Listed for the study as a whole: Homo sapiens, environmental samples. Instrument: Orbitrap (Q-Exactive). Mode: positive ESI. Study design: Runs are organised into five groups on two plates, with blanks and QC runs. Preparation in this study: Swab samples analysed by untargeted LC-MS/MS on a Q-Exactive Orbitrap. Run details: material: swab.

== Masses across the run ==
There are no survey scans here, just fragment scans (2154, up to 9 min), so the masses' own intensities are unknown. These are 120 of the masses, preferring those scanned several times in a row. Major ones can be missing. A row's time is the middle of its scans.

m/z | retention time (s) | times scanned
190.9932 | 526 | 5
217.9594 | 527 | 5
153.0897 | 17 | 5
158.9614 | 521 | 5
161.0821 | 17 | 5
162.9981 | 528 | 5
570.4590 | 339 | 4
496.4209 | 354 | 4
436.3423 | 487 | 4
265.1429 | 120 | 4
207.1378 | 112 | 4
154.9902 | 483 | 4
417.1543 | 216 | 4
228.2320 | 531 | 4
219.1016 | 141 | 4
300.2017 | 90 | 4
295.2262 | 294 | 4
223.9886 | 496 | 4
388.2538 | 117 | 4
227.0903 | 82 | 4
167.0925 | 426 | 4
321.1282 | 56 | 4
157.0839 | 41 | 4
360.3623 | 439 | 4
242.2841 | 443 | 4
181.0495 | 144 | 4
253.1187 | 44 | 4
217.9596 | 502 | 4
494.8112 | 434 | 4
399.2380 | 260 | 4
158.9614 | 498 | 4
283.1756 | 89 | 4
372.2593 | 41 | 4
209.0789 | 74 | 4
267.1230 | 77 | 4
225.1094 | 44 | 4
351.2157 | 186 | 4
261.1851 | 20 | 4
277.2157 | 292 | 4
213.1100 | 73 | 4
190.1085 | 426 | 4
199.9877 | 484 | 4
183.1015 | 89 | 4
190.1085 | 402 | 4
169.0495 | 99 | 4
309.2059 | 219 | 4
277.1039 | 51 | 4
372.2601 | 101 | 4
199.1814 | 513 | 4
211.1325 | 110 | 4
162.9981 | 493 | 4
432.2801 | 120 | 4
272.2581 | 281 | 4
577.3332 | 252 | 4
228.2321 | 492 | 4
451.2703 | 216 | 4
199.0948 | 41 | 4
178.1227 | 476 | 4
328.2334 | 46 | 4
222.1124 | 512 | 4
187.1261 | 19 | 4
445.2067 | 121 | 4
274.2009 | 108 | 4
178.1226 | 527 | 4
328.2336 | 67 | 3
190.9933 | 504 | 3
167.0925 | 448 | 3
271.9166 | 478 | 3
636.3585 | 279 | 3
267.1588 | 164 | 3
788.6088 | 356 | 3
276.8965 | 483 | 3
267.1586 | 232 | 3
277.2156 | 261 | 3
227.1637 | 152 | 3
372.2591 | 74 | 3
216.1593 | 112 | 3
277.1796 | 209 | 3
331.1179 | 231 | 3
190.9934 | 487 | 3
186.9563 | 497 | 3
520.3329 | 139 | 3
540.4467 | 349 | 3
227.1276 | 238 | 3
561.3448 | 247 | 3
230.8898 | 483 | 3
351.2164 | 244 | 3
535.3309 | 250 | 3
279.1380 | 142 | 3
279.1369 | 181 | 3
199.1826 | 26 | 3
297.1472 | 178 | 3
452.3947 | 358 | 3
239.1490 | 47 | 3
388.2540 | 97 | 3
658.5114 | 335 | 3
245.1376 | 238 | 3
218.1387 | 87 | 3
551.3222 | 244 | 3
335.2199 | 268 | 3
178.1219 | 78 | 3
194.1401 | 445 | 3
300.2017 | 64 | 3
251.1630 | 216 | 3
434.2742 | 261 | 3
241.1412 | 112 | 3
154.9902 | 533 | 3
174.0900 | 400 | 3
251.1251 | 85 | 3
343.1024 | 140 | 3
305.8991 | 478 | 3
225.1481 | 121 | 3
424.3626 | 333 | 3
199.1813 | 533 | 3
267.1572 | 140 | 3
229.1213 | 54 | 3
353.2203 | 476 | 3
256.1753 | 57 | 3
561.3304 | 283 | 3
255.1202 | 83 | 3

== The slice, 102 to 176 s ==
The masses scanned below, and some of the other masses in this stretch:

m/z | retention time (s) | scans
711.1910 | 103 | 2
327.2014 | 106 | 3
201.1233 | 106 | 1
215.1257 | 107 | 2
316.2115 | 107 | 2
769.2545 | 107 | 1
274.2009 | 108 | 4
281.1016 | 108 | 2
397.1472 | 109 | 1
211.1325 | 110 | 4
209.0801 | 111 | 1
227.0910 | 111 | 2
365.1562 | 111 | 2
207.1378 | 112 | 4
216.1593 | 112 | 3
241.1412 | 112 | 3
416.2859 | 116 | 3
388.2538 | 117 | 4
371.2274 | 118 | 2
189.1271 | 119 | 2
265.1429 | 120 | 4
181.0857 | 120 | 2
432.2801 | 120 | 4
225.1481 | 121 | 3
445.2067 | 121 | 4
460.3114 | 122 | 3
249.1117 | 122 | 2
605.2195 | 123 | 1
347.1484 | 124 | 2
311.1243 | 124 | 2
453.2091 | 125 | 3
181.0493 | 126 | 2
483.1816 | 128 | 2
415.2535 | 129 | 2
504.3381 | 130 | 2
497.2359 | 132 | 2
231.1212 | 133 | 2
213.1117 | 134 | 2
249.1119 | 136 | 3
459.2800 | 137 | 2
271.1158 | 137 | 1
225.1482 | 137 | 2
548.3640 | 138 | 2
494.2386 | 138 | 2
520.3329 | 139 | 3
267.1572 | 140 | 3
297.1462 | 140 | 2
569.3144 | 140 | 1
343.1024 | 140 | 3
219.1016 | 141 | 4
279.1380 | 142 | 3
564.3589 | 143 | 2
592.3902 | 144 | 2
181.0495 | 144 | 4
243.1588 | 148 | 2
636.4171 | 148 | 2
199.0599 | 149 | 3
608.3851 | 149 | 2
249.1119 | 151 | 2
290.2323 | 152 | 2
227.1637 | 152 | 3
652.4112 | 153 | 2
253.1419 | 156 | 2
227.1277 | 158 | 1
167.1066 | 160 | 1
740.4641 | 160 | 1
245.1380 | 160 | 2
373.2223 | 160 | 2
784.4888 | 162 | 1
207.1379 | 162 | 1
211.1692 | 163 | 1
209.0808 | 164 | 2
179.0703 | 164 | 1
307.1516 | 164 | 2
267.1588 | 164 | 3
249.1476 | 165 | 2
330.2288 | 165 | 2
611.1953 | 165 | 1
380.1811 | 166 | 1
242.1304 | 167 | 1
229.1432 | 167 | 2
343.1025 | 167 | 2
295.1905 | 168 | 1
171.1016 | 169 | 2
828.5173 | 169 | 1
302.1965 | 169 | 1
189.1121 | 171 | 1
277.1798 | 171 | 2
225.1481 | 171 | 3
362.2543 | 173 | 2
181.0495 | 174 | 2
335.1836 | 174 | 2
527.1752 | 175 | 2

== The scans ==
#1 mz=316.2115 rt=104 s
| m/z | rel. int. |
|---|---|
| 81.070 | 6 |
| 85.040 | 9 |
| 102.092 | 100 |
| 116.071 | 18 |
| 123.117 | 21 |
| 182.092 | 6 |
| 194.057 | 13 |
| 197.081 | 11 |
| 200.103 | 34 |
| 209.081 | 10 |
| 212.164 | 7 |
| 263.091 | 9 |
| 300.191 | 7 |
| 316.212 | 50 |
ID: C16H30NO5+; most likely C16H29NO5 as [M+H]+. No structure assigned. Confidence 0.84.
Ranked candidates for C16H29NO5 [M+H]+:
  COC(=O)CCC(=O)OCCN1C(C)(C)CC(O)CC1(C)C, p=13%
  none of these, p=87%

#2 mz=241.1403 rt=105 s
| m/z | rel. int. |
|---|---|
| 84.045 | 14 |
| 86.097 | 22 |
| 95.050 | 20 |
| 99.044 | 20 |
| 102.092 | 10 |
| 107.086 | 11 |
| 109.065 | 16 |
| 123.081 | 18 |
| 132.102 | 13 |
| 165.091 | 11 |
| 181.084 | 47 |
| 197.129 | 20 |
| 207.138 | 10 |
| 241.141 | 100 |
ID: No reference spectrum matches. Formula: undetermined. Small ions: 132.102 C6H14NO2+, 102.092 C5H12NO+.

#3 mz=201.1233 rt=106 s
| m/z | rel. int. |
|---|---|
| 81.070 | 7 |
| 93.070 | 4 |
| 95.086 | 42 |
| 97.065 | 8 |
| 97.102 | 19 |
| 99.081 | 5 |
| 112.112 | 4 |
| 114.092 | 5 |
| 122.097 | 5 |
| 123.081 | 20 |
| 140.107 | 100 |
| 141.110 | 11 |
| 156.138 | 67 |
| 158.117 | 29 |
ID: Best ion formula, uncertain: C9H17N2O3+. This scan alone may not settle the call. Confidence 0.84.

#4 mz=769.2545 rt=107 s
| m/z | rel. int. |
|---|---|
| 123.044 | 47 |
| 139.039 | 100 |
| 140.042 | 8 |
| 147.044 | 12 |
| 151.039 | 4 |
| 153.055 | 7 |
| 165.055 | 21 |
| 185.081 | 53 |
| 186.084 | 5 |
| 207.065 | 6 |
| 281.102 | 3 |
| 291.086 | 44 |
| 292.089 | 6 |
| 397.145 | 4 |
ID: Fragment formulas: 291.086 C15H15O6+, 185.081 C9H13O4+, 165.055 C9H9O3+, 147.044 C9H7O2+, 139.039 C7H7O3+, 123.044 C7H7O2+. Best ion formula, uncertain: C35H45O19+. Confidence 0.67.

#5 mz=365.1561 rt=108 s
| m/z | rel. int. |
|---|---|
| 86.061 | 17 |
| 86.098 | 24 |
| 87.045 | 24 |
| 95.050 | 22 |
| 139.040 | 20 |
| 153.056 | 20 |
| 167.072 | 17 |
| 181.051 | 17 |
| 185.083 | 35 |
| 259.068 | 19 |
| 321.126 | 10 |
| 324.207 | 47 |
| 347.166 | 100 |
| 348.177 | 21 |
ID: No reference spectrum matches. Formula: undetermined.

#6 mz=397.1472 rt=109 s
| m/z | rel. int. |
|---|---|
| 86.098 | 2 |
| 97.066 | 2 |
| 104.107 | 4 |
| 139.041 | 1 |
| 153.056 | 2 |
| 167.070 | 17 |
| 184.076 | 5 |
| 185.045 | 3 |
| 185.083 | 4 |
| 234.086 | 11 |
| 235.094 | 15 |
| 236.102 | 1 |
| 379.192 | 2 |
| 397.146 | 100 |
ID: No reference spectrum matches. Formula: undetermined. Neutral losses: C6H10O5 to 235.094. Small ions: 104.107 C5H14NO+. Possible markers: 104.107 (choline).

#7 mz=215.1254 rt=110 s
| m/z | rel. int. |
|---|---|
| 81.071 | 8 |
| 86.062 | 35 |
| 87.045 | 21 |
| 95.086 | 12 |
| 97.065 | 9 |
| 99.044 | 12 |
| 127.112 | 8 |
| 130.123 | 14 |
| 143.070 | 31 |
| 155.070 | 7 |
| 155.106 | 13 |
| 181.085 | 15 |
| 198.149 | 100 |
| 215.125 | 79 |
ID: Composition C7H15N6O2+; not identified further. Possibly formed in the source.

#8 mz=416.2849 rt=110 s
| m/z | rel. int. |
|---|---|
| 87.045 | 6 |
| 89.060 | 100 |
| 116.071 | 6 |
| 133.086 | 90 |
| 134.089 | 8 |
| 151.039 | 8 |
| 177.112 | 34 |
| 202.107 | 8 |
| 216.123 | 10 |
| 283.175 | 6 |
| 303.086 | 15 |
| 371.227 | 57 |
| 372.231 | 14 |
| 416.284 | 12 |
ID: Fragment formulas: 371.227 C16H35O9+, 216.123 C10H18NO4+, 177.112 C8H17O4+, 151.039 C8H7O3+, 133.086 C6H13O3+, 89.060 C4H9O2+. C18H42NO9+; most likely C18H38O9 as [M+NH4]+. No structure assigned. Confidence 0.82.
Ranked candidates for C18H38O9 [M+NH4]+:
  3,6,9,12,15,18,21,24-octaoxahexacosan-1-ol, CCOCCOCCOCCOCCOCCOCCOCCOCCO, p=41%
  none of these, p=59%

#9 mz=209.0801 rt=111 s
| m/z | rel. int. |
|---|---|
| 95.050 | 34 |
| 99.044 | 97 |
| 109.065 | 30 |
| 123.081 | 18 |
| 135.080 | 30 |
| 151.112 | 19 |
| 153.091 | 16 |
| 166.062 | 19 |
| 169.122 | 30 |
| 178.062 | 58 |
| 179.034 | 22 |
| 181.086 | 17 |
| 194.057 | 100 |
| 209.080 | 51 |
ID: Fragments: 179.034 C9H7O4+, 109.065 C7H9O+, 99.044 C5H7O2+, 95.050 C6H7O+. C11H13O4+; most likely C11H12O4 as [M+H]+. No structure assigned. Confidence 0.82.
Ranked candidates for C11H12O4 [M+H]+:
  4,6,7-trimethoxy-1-benzofuran, COc1cc(OC)c2ccoc2c1OC, p=21%
  4,5,7-trimethoxy-2-benzofuran, COc1cc(OC)c2cocc2c1OC, p=4%
  4,5,6-trimethoxy-1-benzofuran, COc1cc2occc2c(OC)c1OC, p=4%
  none of these, p=71%

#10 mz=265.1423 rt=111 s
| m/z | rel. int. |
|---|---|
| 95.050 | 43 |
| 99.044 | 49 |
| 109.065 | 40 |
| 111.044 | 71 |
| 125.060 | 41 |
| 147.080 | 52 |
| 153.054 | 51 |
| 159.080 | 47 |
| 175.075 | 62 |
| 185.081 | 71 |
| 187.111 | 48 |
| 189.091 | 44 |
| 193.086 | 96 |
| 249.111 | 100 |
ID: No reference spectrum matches. Formula: undetermined. Small ions: 125.060 C7H9O2+, 111.044 C6H7O2+, 109.065 C7H9O+, 99.044 C5H7O2+, 95.050 C6H7O+.

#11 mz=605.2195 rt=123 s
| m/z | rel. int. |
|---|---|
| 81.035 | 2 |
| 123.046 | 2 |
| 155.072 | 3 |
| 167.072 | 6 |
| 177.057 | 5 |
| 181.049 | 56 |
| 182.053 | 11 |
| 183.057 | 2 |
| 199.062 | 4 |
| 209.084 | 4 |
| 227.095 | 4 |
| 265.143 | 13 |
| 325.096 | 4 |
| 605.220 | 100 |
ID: [M+Na]+ of C28H38O13; a weak lead is Lyoniresinol 9'-glucoside, COc1cc(C2c3c(cc(OC)c(O)c3OC)CC(CO)C2COC2OC(CO)C(O)C(O)C2O)cc(OC)c1O or something close to it. This ion alone may not settle the call. Confidence 0.65.

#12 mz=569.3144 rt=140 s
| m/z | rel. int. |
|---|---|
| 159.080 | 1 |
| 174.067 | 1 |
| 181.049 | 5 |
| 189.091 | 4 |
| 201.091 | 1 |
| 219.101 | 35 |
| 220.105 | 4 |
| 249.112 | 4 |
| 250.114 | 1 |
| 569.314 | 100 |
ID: Best structure, with high confidence: dodecaethylene glycol, OCCOCCOCCOCCOCCOCCOCCOCCOCCOCCOCCOCCO (C24H50O13, [M+Na]+). This ion alone may not settle the call. Confidence 0.90.

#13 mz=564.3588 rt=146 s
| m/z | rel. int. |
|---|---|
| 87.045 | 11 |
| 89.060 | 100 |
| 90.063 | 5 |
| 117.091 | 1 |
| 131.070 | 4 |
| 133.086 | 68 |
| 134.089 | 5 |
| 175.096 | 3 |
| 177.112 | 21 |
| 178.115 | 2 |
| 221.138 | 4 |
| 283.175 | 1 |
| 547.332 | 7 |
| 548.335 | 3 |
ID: Comes out with scan 12, and together they fit one molecule, C24H50O13, as [M+Na]+ there and [M+NH4]+ here. Peaks explained: 133.086 C6H13O3+, 89.060 C4H9O2+. C24H50O13, seen as [M+NH4]+. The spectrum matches dodecaethylene glycol, C(COCCO)OCCOCCOCCOCCOCCOCCOCCOCCOCCOCCO (MSI level 2).

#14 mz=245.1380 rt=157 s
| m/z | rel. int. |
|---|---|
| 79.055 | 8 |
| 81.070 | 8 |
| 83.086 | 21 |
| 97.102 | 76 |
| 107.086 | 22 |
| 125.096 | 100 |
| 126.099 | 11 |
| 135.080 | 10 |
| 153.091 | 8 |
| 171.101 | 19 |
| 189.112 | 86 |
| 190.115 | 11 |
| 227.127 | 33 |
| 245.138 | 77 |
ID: Fragments: 227.127 C12H19O4+, 189.112 C9H17O4+, 107.086 C8H11+, 97.102 C7H13+. Composition C12H21O5+; not identified further. Confidence 0.99.

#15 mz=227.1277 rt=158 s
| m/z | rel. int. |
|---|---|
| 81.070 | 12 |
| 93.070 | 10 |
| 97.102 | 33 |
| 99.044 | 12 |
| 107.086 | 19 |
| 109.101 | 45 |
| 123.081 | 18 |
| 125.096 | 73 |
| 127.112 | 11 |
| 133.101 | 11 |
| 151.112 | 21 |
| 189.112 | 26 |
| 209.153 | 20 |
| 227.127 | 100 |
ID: Assigned ions: 189.112 C9H17O4+, 109.101 C8H13+, 97.102 C7H13+. Composition C12H19O4+; not identified further. Confidence 0.99.

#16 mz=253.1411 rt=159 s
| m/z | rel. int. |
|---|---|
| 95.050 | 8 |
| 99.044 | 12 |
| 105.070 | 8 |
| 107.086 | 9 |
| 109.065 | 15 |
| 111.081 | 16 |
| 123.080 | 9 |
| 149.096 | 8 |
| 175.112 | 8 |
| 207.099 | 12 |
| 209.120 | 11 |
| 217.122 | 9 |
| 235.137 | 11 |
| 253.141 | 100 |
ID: Best ion formula, uncertain: C12H22NaO4+. The call may need more than this one scan. Confidence 0.72.

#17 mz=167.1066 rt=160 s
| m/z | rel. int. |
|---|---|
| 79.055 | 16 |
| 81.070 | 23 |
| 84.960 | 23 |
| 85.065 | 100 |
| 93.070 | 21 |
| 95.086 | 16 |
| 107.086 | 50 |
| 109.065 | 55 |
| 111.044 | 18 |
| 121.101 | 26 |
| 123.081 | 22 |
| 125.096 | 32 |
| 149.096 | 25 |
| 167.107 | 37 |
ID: Assigned product ions: 109.065 C7H9O+, 107.086 C8H11+, 85.065 C5H9O+. Composition C10H15O2+; not identified further. Confidence 1.00.

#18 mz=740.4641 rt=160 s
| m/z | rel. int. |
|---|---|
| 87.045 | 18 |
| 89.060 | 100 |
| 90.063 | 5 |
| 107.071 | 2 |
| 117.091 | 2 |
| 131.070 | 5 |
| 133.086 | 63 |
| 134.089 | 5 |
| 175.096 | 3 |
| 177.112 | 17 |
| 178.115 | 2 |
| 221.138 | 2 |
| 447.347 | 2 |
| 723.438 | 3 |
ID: Assigned ions: 177.112 C8H17O4+, 133.086 C6H13O3+, 89.060 C4H9O2+, 87.045 C4H7O2+. Likely HO-PEG16-OH, OCCOCCOCCOCCOCCOCCOCCOCCOCCOCCOCCOCCOCCOCCOCCOCCO (C32H66O17, [M+NH4]+). Confidence 0.84.
Ranked candidates for C32H66O17 [M+NH4]+:
  HO-PEG16-OH, OCCOCCOCCOCCOCCOCCOCCOCCOCCOCCOCCOCCOCCOCCOCCOCCO, p=84%
  none of these, p=16%

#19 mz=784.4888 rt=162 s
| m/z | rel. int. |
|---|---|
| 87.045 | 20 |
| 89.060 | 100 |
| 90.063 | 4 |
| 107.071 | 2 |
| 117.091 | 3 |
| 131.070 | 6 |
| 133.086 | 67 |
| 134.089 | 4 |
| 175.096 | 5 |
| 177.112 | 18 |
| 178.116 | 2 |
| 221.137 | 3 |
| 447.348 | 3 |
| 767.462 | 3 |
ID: Likely HO-PEG17-OH, OCCOCCOCCOCCOCCOCCOCCOCCOCCOCCOCCOCCOCCOCCOCCOCCOCCO (C34H70O18, [M+NH4]+). Confidence 0.87.
Ranked candidates for C34H70O18 [M+NH4]+:
  HO-PEG17-OH, OCCOCCOCCOCCOCCOCCOCCOCCOCCOCCOCCOCCOCCOCCOCCOCCOCCO, p=87%
  none of these, p=13%

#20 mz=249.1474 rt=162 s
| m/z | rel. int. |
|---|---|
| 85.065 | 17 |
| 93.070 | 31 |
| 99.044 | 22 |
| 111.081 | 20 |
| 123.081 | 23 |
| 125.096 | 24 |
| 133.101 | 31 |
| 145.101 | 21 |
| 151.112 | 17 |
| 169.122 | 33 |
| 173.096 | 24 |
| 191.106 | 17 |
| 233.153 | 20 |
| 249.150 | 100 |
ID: Assigned ions: 169.122 C10H17O2+, 133.101 C10H13+, 93.070 C7H9+. C15H21O3+; most likely C15H20O3 as [M+H]+. No structure assigned. Confidence 0.74.

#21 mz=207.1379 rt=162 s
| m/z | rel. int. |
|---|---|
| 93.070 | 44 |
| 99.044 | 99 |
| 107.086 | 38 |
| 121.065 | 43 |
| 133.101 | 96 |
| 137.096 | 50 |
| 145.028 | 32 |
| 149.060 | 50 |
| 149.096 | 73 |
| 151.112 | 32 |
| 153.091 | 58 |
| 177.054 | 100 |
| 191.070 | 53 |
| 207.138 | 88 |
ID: Fragments: 149.096 C10H13O+, 133.101 C10H13+, 99.044 C5H7O2+. Composition C13H19O2+; not identified further. Confidence 0.99.

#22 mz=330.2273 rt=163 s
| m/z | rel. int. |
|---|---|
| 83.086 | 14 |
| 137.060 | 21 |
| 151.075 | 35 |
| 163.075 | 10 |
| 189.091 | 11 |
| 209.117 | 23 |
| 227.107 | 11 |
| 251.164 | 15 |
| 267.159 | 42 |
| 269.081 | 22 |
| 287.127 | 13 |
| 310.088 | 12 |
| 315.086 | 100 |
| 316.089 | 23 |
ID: Fragment formulas: 267.159 C15H23O4+, 151.075 C9H11O2+, 137.060 C8H9O2+. C17H32NO5+; most likely C17H28O5 as [M+NH4]+. No structure assigned. Much of the strong signal is not assigned to this ion.

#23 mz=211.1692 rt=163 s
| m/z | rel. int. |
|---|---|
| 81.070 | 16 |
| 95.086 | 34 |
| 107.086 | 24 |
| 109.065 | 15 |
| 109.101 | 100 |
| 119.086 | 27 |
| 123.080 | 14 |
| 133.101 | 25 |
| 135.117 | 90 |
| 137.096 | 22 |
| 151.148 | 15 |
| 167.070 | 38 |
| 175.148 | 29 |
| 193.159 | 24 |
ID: Fragments: 135.117 C10H15+, 109.101 C8H13+. Composition C13H23O2+; not identified further. Confidence 1.00.

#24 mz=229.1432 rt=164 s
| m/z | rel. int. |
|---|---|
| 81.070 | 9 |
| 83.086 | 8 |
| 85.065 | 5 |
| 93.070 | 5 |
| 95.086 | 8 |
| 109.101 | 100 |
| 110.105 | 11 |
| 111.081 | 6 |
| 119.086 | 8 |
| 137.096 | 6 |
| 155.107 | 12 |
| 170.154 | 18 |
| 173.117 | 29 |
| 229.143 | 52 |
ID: Fragment formulas: 173.117 C9H17O3+, 155.107 C9H15O2+, 109.101 C8H13+, 81.070 C6H9+. C12H21O4+; most likely C12H20O4 as [M+H]+. No structure assigned. Confidence 0.92.

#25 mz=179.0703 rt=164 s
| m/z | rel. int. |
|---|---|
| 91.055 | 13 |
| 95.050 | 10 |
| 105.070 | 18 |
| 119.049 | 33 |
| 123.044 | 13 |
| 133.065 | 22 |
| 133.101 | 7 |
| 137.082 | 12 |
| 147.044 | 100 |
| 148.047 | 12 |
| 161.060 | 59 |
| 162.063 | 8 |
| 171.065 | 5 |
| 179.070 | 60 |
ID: Fragments: 161.060 C10H9O2+, 147.044 C9H7O2+, 133.065 C9H9O+, 119.049 C8H7O+. C10H10O3, [M+H]+: Coniferyl aldehyde or an isomer (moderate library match). c1cc(C=CC=O)cc(OC)c1O

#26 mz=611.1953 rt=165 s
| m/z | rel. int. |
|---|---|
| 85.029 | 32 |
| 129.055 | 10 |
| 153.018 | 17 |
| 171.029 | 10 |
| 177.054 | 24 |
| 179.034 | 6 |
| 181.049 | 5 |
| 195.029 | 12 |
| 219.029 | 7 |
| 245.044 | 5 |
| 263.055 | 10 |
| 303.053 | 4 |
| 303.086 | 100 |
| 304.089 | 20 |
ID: Assigned ions: 303.086 C16H15O6+, 263.055 C13H11O6+, 195.029 C9H7O5+, 177.054 C10H9O3+, 153.018 C7H5O4+, 85.029 C4H5O2+. [M+H]+ of C28H34O15; a weak lead is Hesperidin, COc1ccc(C2CC(=O)c3c(O)cc(OC4OC(COC5OC(C)C(O)C(O)C5O)C(O)C(O)C4O)cc3O2)cc1O or something close to it. Confidence 0.51. Class: Flavonoids.

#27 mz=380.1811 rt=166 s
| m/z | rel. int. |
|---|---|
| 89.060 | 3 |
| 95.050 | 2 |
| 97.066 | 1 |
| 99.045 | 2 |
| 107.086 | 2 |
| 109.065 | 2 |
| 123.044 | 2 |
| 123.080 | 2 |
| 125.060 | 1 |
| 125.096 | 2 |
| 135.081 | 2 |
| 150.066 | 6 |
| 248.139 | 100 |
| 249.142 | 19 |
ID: Fragments: 248.139 C13H18N3O2+, 150.066 C7H8N3O+. Likely CCCCCC(=O)Cc1cnc2ccn(C3OC(CO)C(O)C3O)c(=O)n12 (C18H25N3O6, [M+H]+). Confidence 0.74. Class: Pyrimidine nucleosides.
Ranked candidates for C18H25N3O6 [M+H]+:
  CCCCCC(=O)Cc1cnc2ccn(C3OC(CO)C(O)C3O)c(=O)n12, p=74%
  none of these, p=26%

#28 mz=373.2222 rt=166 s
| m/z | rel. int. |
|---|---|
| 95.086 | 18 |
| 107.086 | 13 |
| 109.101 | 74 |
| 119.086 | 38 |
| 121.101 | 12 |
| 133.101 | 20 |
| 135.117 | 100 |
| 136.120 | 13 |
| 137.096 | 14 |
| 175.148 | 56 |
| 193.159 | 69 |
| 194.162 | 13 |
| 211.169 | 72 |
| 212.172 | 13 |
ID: Peaks explained: 135.117 C10H15+, 109.101 C8H13+. C19H33O7+; most likely C19H32O7 as [M+H]+. No structure assigned. Confidence 0.98. Class: Fatty Acyls.
Ranked candidates for C19H32O7 [M+H]+:
  CC1=CC(=O)CC(C)(C)C1CCC(C)OC1OC(CO)C(O)C(O)C1O, p=12%
  none of these, p=88%

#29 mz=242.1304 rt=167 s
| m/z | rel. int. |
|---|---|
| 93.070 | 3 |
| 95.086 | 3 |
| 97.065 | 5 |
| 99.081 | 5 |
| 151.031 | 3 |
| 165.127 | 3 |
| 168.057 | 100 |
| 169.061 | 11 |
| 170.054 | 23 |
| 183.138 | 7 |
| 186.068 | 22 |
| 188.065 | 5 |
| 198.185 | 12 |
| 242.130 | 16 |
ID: Assigned product ions: 186.068 C9H13ClNO+, 168.057 C9H11ClN+, 97.065 C6H9O+. Best structure, with high confidence: threo-Dihydrobupropion, CC(NC(C)(C)C)C(O)c1cccc(Cl)c1 (C13H20ClNO, [M+H]+). Confidence 0.93.
Ranked candidates for C13H20ClNO [M+H]+:
  threo-Dihydrobupropion, CC(NC(C)(C)C)C(O)c1cccc(Cl)c1, p=93%
  none of these, p=7%

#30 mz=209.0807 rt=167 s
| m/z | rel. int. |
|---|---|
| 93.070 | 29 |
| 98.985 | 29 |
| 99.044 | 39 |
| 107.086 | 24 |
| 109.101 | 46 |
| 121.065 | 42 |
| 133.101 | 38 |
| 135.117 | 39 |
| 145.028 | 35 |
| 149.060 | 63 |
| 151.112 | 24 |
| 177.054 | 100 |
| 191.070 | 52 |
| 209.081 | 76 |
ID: Fragments: 191.070 C11H11O3+, 177.054 C10H9O3+, 149.060 C9H9O2+, 109.101 C8H13+. Composition C11H13O4+; not identified further. Confidence 1.00.

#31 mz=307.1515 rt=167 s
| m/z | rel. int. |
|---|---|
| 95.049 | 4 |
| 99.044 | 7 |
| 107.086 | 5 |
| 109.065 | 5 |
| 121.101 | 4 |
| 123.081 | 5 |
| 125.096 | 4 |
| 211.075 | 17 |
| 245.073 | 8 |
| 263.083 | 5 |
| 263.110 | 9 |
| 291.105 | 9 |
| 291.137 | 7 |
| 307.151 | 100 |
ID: C15H24NaO5+; most likely C15H24O5 as [M+Na]+. No structure assigned. This scan alone may not settle the call. Confidence 0.89.

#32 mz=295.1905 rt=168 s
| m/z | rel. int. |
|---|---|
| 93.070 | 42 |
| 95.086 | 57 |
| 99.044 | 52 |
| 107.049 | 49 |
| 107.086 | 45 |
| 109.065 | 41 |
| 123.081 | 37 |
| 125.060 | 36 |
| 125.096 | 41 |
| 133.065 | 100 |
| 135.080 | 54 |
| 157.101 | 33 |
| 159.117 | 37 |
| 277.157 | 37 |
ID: Fragment formulas: 133.065 C9H9O+, 99.044 C5H7O2+, 95.086 C7H11+. C17H27O4+; most likely C17H26O4 as [M+H]+. No structure assigned. Confidence 0.97.

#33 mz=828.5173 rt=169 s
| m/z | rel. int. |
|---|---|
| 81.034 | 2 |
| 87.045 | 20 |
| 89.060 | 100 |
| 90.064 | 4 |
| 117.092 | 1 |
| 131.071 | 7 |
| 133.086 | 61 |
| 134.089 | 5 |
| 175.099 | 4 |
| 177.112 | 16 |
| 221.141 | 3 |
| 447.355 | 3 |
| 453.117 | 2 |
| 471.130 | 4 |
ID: Fragment formulas: 177.112 C8H17O4+, 133.086 C6H13O3+, 131.071 C6H11O3+, 89.060 C4H9O2+, 87.045 C4H7O2+. Likely OCCOCCOCCOCCOCCOCCOCCOCCOCCOCCOCCOCCOCCOCCOCCOCCOCCOCCO (C36H74O19, [M+NH4]+). Confidence 0.70.
Ranked candidates for C36H74O19 [M+NH4]+:
  OCCOCCOCCOCCOCCOCCOCCOCCOCCOCCOCCOCCOCCOCCOCCOCCOCCOCCO, p=70%
  none of these, p=30%

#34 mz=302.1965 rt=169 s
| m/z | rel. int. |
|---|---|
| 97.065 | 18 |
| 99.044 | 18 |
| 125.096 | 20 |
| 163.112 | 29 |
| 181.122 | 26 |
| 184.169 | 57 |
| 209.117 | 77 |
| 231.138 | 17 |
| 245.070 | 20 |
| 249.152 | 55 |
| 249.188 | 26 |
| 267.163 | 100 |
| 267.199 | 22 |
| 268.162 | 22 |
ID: Appears at about the same time as scan 31, and the two masses fit one molecule, C15H24O5, as [M+Na]+ there and [M+NH4]+ here. So this ion is probably C15H28NO5+.

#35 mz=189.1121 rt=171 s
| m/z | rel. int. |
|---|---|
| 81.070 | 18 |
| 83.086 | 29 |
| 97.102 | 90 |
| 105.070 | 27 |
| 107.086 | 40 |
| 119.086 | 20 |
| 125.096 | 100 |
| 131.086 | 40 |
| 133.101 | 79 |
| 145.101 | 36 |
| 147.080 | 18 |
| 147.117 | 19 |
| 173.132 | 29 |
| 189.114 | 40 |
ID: Assigned ions: 107.086 C8H11+, 105.070 C8H9+, 97.102 C7H13+, 83.086 C6H11+, 81.070 C6H9+. C9H17O4+; most likely C9H16O4 as [M+H]+. No structure assigned. Confidence 0.98.
Ranked candidates for C9H16O4 [M+H]+:
  Azelaic acid, O=C(O)CCCCCCCC(=O)O, p=28%
  none of these, p=72%

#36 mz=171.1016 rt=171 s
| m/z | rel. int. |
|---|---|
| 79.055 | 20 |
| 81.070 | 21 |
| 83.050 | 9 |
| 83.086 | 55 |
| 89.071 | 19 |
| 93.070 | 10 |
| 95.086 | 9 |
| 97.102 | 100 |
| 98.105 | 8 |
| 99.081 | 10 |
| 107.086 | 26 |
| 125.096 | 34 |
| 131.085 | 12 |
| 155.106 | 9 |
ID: Appears at about the same time as scan 35, and together they fit one molecule, C9H16O4, as [M+H]+ there and [M+H-H2O]+ here. That would make the ion C9H15O3+.

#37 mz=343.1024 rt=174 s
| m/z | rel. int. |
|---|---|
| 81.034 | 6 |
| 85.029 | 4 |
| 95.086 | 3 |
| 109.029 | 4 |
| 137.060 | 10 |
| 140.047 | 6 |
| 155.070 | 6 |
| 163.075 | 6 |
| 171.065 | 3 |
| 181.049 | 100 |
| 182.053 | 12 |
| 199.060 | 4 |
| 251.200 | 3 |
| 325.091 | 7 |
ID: Assigned product ions: 181.049 C9H9O4+, 137.060 C8H9O2+. [M+H-H2O]+ of C15H20O10; a weak lead is COc1cc(C(=O)OCC2OC(O)C(O)C(O)C2O)cc(OC)c1O or something close to it. Confidence 0.57.

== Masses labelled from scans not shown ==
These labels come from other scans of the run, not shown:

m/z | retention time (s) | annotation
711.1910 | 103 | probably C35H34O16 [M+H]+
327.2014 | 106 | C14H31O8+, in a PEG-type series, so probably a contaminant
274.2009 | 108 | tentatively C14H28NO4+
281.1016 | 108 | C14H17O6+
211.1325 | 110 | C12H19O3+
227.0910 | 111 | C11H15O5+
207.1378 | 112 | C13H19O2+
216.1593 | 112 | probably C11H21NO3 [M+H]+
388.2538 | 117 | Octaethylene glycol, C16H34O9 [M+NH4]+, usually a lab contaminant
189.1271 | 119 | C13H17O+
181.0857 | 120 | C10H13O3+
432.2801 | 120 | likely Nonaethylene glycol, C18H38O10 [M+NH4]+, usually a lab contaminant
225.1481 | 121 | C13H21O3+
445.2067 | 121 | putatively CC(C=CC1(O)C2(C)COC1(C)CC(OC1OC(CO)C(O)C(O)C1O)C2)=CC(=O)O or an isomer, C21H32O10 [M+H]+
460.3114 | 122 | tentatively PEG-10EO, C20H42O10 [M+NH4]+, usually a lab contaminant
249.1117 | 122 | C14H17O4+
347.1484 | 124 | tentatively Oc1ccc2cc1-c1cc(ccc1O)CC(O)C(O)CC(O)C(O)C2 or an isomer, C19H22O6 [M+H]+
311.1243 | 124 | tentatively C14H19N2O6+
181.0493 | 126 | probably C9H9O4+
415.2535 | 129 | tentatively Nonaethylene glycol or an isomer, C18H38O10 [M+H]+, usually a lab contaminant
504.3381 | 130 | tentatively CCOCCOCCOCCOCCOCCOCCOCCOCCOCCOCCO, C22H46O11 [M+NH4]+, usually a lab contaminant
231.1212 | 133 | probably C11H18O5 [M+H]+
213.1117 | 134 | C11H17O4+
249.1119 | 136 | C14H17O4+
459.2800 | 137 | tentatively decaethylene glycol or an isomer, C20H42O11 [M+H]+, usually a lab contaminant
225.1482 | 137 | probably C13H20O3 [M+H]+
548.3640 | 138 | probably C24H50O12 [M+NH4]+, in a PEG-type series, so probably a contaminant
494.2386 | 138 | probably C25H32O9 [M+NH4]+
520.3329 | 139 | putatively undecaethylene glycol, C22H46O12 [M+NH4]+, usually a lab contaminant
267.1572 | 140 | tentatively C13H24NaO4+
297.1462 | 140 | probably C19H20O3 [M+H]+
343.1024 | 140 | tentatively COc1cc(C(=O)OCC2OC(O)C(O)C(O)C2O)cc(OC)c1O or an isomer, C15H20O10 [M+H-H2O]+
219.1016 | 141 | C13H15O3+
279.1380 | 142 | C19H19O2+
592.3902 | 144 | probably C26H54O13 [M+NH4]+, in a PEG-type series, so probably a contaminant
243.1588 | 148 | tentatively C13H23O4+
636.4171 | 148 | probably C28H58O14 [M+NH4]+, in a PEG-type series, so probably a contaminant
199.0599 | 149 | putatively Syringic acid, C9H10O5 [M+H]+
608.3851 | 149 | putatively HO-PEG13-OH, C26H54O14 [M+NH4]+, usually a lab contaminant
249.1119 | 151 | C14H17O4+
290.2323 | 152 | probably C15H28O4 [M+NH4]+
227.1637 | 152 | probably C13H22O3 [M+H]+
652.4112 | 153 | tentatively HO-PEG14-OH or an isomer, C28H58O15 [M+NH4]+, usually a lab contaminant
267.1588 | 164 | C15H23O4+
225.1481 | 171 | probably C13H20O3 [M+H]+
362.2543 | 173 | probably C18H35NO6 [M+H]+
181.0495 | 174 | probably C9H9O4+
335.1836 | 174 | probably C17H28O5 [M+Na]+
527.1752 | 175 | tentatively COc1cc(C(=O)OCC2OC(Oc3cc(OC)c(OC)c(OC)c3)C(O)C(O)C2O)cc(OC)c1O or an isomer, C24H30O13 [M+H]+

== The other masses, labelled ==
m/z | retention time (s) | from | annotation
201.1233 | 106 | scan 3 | tentatively C9H17N2O3+
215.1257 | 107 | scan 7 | probably C7H15N6O2+
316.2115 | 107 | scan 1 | probably C16H29NO5 [M+H]+
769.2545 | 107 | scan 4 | tentatively C35H45O19+
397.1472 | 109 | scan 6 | unlabelled
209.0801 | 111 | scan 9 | probably C11H12O4 [M+H]+
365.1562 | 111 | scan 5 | unlabelled
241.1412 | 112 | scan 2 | unlabelled
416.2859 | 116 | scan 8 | probably C18H38O9 [M+NH4]+, in a PEG-type series, so probably a contaminant
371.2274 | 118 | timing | probably [M+H]+ of the molecule that gives 388.2538 (Octaethylene glycol), usually a lab contaminant
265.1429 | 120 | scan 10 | unlabelled
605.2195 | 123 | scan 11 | tentatively Lyoniresinol 9'-glucoside or an isomer, C28H38O13 [M+Na]+
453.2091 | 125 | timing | probably [M+K]+ of the molecule that gives 432.2801 (likely Nonaethylene glycol), usually a lab contaminant
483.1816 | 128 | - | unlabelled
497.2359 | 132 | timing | probably [M+K]+ of the molecule that gives 459.2800 (tentatively decaethylene glycol or an isomer), usually a lab contaminant
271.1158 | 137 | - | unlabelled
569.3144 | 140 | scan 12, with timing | probably [M+Na]+ of the molecule that gives 564.3589 (putatively dodecaethylene glycol), usually a lab contaminant
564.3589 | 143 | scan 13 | putatively dodecaethylene glycol, C24H50O13 [M+NH4]+, usually a lab contaminant
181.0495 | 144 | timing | probably [M+H-H2O]+ of the molecule that gives 199.0599 (putatively Syringic acid)
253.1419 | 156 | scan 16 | tentatively C12H22NaO4+
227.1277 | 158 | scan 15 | C12H19O4+
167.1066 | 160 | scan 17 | C10H15O2+
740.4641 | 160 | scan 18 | likely HO-PEG16-OH, C32H66O17 [M+NH4]+, usually a lab contaminant
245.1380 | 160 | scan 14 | C12H21O5+
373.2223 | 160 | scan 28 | probably C19H32O7 [M+H]+
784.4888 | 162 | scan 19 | likely HO-PEG17-OH, C34H70O18 [M+NH4]+, usually a lab contaminant
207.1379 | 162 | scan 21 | C13H19O2+
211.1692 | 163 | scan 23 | C13H23O2+
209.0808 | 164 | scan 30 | C11H13O4+
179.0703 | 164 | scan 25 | tentatively Coniferyl aldehyde or an isomer, C10H10O3 [M+H]+
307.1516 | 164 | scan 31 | probably C15H24O5 [M+Na]+
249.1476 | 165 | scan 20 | probably C15H20O3 [M+H]+
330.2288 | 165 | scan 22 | probably C17H28O5 [M+NH4]+ (the spectrum may be mixed)
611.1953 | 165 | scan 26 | tentatively Hesperidin or an isomer, C28H34O15 [M+H]+
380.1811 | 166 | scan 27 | likely CCCCCC(=O)Cc1cnc2ccn(C3OC(CO)C(O)C3O)c(=O)n12, C18H25N3O6 [M+H]+
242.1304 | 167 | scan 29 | threo-Dihydrobupropion, C13H20ClNO [M+H]+
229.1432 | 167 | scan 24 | probably C12H20O4 [M+H]+
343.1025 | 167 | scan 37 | tentatively COc1cc(C(=O)OCC2OC(O)C(O)C(O)C2O)cc(OC)c1O or an isomer, C15H20O10 [M+H-H2O]+
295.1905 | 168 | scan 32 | probably C17H26O4 [M+H]+
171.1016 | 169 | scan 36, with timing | probably [M+H-H2O]+ of the molecule that gives 189.1121 (C9H16O4)
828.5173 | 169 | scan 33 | likely OCCOCCOCCOCCOCCOCCOCCOCCOCCOCCOCCOCCOCCOCCOCCOCCOCCOCCO, C36H74O19 [M+NH4]+, usually a lab contaminant
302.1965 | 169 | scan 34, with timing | probably [M+NH4]+ of the molecule that gives 307.1516 (C15H24O5)
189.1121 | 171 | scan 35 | probably C9H16O4 [M+H]+
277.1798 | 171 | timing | probably [M+H-H2O]+ of the molecule that gives 295.1905 (C17H26O4)

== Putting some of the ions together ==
- At 117 s, 2 masses probably come from one molecule, Octaethylene glycol (C16H34O9), usually a lab contaminant: 388.2538 [M+NH4]+ and 371.2274 [M+H]+.
- At 120 s, 2 masses probably come from one molecule, likely Nonaethylene glycol (C18H38O10), usually a lab contaminant: 432.2801 [M+NH4]+ and 453.2091 [M+K]+.
- At 137 s, 2 masses probably come from one molecule, tentatively decaethylene glycol or an isomer (C20H42O11), usually a lab contaminant: 459.2800 [M+H]+ and 497.2359 [M+K]+.
- At 143 s, 2 masses probably come from one molecule, putatively dodecaethylene glycol (C24H50O13), usually a lab contaminant: 564.3589 [M+NH4]+ and 569.3144 [M+Na]+.
- At 149 s, 2 masses probably come from one molecule, putatively Syringic acid (C9H10O5): 199.0599 [M+H]+ and 181.0495 [M+H-H2O]+.
- At 164 s, 2 masses probably come from one molecule, C15H24O5: 307.1516 [M+Na]+ and 302.1965 [M+NH4]+.
- At 168 s, 2 masses probably come from one molecule, C17H26O4: 295.1905 [M+H]+ and 277.1798 [M+H-H2O]+.
- At 171 s, 2 masses probably come from one molecule, C9H16O4: 189.1121 [M+H]+ and 171.1016 [M+H-H2O]+.